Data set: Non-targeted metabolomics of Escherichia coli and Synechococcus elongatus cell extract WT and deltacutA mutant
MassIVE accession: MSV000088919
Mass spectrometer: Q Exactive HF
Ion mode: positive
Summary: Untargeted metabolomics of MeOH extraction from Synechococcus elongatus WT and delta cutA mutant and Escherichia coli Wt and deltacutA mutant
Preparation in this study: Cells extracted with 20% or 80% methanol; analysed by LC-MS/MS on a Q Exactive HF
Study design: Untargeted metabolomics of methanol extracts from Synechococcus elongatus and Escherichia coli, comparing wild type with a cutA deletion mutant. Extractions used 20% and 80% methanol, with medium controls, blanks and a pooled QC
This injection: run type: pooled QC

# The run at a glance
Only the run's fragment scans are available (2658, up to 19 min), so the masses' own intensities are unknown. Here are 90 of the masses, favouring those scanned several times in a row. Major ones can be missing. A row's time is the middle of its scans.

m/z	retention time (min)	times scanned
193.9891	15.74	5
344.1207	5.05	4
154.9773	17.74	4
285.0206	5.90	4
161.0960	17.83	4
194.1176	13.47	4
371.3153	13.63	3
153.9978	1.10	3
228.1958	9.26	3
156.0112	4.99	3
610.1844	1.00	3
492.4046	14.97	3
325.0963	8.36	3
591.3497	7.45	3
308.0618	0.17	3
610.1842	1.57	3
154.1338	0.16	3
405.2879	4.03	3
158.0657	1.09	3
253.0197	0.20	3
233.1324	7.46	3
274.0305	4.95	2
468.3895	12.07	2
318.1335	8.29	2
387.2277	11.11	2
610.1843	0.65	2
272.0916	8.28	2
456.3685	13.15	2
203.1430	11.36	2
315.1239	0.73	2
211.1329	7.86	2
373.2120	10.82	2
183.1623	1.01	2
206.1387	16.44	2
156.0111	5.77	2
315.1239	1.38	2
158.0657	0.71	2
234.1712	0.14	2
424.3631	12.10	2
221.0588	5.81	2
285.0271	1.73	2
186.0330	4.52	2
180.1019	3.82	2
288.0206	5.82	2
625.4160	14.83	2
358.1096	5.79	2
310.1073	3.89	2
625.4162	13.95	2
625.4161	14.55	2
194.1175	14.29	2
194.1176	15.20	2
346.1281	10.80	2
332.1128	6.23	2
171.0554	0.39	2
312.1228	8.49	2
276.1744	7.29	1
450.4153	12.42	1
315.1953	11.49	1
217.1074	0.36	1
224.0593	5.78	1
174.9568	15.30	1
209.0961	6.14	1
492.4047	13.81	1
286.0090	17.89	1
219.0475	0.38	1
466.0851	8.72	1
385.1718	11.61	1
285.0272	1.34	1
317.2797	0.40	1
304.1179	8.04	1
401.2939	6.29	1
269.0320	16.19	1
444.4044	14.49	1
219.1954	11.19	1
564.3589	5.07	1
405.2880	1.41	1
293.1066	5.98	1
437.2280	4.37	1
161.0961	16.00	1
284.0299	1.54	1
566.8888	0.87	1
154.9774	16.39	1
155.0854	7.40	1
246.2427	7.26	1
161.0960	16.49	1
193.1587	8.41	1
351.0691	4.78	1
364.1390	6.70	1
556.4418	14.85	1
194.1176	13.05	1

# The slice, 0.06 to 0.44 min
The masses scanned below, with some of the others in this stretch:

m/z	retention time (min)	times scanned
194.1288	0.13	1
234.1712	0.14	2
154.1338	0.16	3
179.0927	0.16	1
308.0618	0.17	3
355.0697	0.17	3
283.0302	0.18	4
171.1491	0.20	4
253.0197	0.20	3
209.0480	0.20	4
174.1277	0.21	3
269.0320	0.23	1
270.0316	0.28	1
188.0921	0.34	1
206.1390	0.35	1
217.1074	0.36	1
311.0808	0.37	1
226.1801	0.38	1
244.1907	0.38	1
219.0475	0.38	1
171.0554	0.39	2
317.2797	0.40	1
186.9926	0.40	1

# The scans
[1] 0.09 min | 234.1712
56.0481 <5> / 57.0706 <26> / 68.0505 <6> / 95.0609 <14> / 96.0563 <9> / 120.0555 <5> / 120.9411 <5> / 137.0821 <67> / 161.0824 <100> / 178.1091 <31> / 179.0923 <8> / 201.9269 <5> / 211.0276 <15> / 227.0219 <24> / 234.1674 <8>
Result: Likely formula C12H19N5 ([M+H]+, ion C12H20N5+).
Annotated peaks: 57.0706: C4H9+; 68.0505: C4H6N+; 95.0609: C5H7N2+; 96.0563: C4H6N3+; 120.0555: C6H6N3+; 137.0821: C6H9N4+ loss of C6H11N; 161.0824: C8H9N4+ loss of C4H11N; 178.1091: C8H12N5+ loss of C4H8

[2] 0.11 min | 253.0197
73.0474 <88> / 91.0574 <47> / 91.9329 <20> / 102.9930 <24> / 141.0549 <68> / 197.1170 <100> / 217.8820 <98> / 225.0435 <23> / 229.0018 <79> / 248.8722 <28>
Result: Reads as iron adduct ion (FeC7H17O4S+). This scan alone may not settle the call.

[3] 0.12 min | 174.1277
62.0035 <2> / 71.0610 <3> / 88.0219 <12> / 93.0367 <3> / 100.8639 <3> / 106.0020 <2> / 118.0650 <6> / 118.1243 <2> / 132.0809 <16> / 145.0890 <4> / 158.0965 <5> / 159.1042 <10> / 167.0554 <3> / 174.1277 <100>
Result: [M+H]+ of C12H15N, probably 2,2,4-Trimethyl-1,2-dihydroquinoline, CC1=CC(C)(C)Nc2ccccc21.
Annotated peaks: 62.0035: C4N+; 118.0650: C8H8N+ loss of C4H8; 132.0809: C9H10N+ loss of C3H6; 145.0890: C10H11N+•; 158.0965: C11H12N+ loss of CH4; 159.1042: C11H13N+•; 174.1277: precursor
Structure candidates for C12H15N [M+H]+, most likely first: 0.82 2,2,4-Trimethyl-1,2-dihydroquinoline, CC1=CC(C)(C)Nc2ccccc21; 0.18 something else

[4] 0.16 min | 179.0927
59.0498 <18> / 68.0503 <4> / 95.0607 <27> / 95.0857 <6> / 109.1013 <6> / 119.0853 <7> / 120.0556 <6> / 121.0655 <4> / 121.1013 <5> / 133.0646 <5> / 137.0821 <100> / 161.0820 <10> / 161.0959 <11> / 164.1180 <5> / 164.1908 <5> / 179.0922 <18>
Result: Likely formula C8H10N4O ([M+H]+, ion C8H11N4O+).
Annotated peaks: 59.0498: C3H7O+; 68.0503: C4H6N+; 95.0607: C5H7N2+ loss of C3H4N2O; 120.0556: C6H6N3+ loss of C2H5NO; 137.0821: C6H9N4+ loss of C2H2O; 161.0820: C8H9N4+ loss of H2O; 179.0922: precursor

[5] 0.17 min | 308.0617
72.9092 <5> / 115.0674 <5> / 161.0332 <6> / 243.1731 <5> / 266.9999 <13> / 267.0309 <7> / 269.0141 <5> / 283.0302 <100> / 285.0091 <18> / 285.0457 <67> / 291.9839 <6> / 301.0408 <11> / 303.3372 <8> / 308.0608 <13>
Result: Reads as metal adduct ion.

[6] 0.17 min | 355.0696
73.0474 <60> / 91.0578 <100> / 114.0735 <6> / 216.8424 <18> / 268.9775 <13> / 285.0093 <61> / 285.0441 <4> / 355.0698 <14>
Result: Reads as siloxane background ion.

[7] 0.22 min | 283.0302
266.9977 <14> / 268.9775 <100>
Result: Reads as inorganic or metal-containing ion.

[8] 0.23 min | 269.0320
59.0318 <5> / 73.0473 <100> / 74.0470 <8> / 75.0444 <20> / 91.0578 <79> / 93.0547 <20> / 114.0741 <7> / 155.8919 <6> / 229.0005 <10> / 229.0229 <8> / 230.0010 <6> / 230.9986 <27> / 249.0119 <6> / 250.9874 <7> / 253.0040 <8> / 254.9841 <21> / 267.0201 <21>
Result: By mass alone: 93.0547 C3H9O3+, 75.0444 C3H7O2+.

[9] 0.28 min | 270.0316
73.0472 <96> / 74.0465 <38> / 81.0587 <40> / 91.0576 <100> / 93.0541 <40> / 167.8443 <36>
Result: Reads as siloxane background ion. This scan alone may not settle the call.

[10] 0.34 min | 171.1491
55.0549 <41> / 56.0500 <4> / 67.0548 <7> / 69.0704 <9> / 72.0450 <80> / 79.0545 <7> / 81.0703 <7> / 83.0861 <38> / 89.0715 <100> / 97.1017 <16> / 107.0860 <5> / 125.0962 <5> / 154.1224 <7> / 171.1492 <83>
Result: Likely formula C9H18N2O ([M+H]+, ion C9H19N2O+).
Annotated peaks: 55.0549: C4H7+; 56.0500: C3H6N+; 67.0548: C5H7+; 69.0704: C5H9+; 72.0450: C3H6NO+ loss of C6H13N; 79.0545: C6H7+; 81.0703: C6H9+ loss of C3H10N2O; 83.0861: C6H11+ loss of C3H8N2O; 89.0715: C3H9N2O+ loss of C6H10; 97.1017: C7H13+ loss of C2H6N2O; 107.0860: C8H11+; 125.0962: C8H13O+ loss of CH6N2; 154.1224: C9H16NO+ loss of NH3; 171.1492: precursor
Structure candidates for C9H18N2O [M+H]+, most likely first: 0.24 3-Cyclohexyl-1,1-dimethylurea, CN(C)C(=O)NC1CCCCC1; 0.76 something else

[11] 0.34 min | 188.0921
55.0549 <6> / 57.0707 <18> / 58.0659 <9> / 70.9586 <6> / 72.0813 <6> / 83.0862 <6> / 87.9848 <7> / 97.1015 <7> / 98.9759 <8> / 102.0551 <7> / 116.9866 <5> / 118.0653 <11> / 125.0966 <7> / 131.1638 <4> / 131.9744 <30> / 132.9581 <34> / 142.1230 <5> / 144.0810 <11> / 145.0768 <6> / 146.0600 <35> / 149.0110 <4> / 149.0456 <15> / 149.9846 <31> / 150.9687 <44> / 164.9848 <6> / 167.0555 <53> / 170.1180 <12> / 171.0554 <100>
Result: Reads as siloxane background ion. This scan alone may not settle the call.

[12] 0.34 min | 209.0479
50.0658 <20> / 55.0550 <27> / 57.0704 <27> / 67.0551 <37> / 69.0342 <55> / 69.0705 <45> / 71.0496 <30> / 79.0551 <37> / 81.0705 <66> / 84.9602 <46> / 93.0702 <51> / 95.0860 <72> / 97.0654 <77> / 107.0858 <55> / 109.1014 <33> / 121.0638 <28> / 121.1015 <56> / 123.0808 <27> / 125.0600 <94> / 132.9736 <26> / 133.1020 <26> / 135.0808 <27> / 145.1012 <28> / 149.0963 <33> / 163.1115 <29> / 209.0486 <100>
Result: Reads as inorganic or metal-containing ion. This scan alone may not settle the call.

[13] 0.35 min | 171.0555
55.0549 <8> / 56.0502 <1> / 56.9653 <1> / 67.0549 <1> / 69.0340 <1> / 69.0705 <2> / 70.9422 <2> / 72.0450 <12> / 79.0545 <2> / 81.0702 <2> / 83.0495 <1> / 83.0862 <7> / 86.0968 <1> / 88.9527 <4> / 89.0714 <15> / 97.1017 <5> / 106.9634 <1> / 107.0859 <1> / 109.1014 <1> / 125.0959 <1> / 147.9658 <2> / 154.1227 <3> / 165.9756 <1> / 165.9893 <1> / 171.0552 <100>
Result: Tentative composition C10H7N2O+. May be an in-source fragment.

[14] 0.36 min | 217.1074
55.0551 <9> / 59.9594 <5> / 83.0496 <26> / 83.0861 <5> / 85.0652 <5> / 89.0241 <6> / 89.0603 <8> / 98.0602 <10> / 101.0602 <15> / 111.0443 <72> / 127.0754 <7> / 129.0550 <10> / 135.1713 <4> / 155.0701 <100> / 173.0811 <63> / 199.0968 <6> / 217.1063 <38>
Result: Likely formula C10H16O5 ([M+H]+, ion C10H17O5+).
Annotated peaks: 55.0551: C4H7+; 83.0496: C5H7O+; 83.0861: C6H11+; 85.0652: C5H9O+; 89.0241: C3H5O3+; 89.0603: C4H9O2+; 101.0602: C5H9O2+; 111.0443: C6H7O2+; 127.0754: C7H11O2+ loss of C3H6O3; 129.0550: C6H9O3+ loss of C4H8O2; 155.0701: C8H11O3+ loss of C2H6O2; 173.0811: C8H13O4+ loss of C2H4O; 199.0968: C10H15O4+ loss of H2O; 217.1063: precursor

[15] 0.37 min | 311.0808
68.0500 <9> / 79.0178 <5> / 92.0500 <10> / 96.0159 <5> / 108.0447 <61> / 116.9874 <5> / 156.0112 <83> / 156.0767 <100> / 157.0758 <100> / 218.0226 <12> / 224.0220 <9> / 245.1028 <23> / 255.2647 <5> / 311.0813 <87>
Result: [M+H]+ of C12H14N4O4S, probably Sulfadimethoxine, COc1cc(NS(=O)(=O)c2ccc(N)cc2)nc(OC)n1. Likely class: Benzene and substituted derivatives.
Annotated peaks: 68.0500: C4H6N+; 79.0178: C5H3O+; 92.0500: C6H6N+ (piece *c1ccc(N)cc1); 108.0447: C6H6NO+; 156.0112: C6H6NO2S+ (piece *S(=O)(=O)c1ccc(N)cc1); 156.0767: C6H10N3O2+ (piece *Nc1cc(OC)nc(OC)n1); 157.0758: C10H9N2+; 218.0226: C6H8N3O4S+ (piece *S(=O)(=O)Nc1cc(OC)nc(OC)n1); 245.1028: C12H13N4O2+ loss of H2O2S; 311.0813: precursor
Structure candidates for C12H14N4O4S [M+H]+, most likely first: 0.76 Sulfadimethoxine, COc1cc(NS(=O)(=O)c2ccc(N)cc2)nc(OC)n1; 0.09 sulphamoprine, COc1cc(OC)nc(NS(=O)(=O)c2ccc(N)cc2)n1; 0.05 Sulfadoxine, COc1ncnc(NS(=O)(=O)c2ccc(N)cc2)c1OC; 0.10 something else

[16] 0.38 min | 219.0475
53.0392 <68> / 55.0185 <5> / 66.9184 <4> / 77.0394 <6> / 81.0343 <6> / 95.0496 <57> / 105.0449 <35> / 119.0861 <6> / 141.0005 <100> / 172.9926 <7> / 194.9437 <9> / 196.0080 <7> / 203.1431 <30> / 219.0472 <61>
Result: [M+H]+ of C12H10O2S, probably Diphenylsulfone, O=S(=O)(c1ccccc1)c1ccccc1. Likely class: Benzene and substituted derivatives.
Annotated peaks: 53.0392: C4H5+; 55.0185: C3H3O+; 77.0394: C6H5+ phenyl; 81.0343: C5H5O+; 95.0496: C6H7O+; 119.0861: C9H11+ loss of C3O2S; 141.0005: C6H5O2S+ (piece *S(=O)(=O)c1ccccc1); 219.0472: precursor
Structure candidates for C12H10O2S [M+H]+, most likely first: 0.87 Diphenylsulfone, O=S(=O)(c1ccccc1)c1ccccc1; 0.13 something else

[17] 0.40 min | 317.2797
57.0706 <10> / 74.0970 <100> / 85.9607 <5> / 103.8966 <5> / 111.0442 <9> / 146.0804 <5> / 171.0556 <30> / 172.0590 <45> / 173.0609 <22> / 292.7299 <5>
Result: By mass alone: 111.0442 C6H7O2+, 74.0970 C4H12N+.

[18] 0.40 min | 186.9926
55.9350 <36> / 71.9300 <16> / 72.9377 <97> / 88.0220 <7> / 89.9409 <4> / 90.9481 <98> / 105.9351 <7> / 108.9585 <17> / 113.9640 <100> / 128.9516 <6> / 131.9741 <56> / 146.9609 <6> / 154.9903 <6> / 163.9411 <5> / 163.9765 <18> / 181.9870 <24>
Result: Reads as inorganic or metal-containing ion.

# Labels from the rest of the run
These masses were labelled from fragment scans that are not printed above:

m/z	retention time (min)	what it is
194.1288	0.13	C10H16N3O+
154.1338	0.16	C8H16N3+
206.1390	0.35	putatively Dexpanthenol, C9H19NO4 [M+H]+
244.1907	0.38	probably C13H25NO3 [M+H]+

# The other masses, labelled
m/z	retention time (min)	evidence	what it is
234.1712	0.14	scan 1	probably C12H19N5 [M+H]+
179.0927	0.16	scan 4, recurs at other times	probably C8H10N4O [M+H]+ (perhaps background, or a peak's tail)
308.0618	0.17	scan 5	probably a metal adduct ion
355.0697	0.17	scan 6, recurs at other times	probably a siloxane background ion (perhaps background, or a peak's tail)
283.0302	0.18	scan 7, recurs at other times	probably an inorganic or metal-containing ion (perhaps background, or a peak's tail)
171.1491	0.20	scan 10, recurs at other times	probably C9H18N2O [M+H]+ (perhaps background, or a peak's tail)
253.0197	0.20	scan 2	probably an iron adduct ion
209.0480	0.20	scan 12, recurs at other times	probably an inorganic or metal-containing ion (perhaps background, or a peak's tail)
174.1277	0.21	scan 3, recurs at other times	likely 2,2,4-Trimethyl-1,2-dihydroquinoline, C12H15N [M+H]+, usually a lab contaminant (perhaps background, or a peak's tail)
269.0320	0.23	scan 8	unknown
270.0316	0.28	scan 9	probably a siloxane background ion
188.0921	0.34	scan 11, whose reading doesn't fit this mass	unknown
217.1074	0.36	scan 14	probably C10H16O5 [M+H]+
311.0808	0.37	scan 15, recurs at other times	likely Sulfadimethoxine, C12H14N4O4S [M+H]+, often an added standard (perhaps background, or a peak's tail)
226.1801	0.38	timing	probably [M+H-H2O]+ of the molecule that gives 244.1907 (C13H25NO3)
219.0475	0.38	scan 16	likely Diphenylsulfone, C12H10O2S [M+H]+, usually a lab contaminant
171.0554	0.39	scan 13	tentatively C10H7N2O+
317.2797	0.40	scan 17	unknown
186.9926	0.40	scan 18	probably an inorganic or metal-containing ion

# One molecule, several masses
- At 0.38 min, 2 masses probably come from one molecule, C13H25NO3: 244.1907 [M+H]+ and 226.1801 [M+H-H2O]+.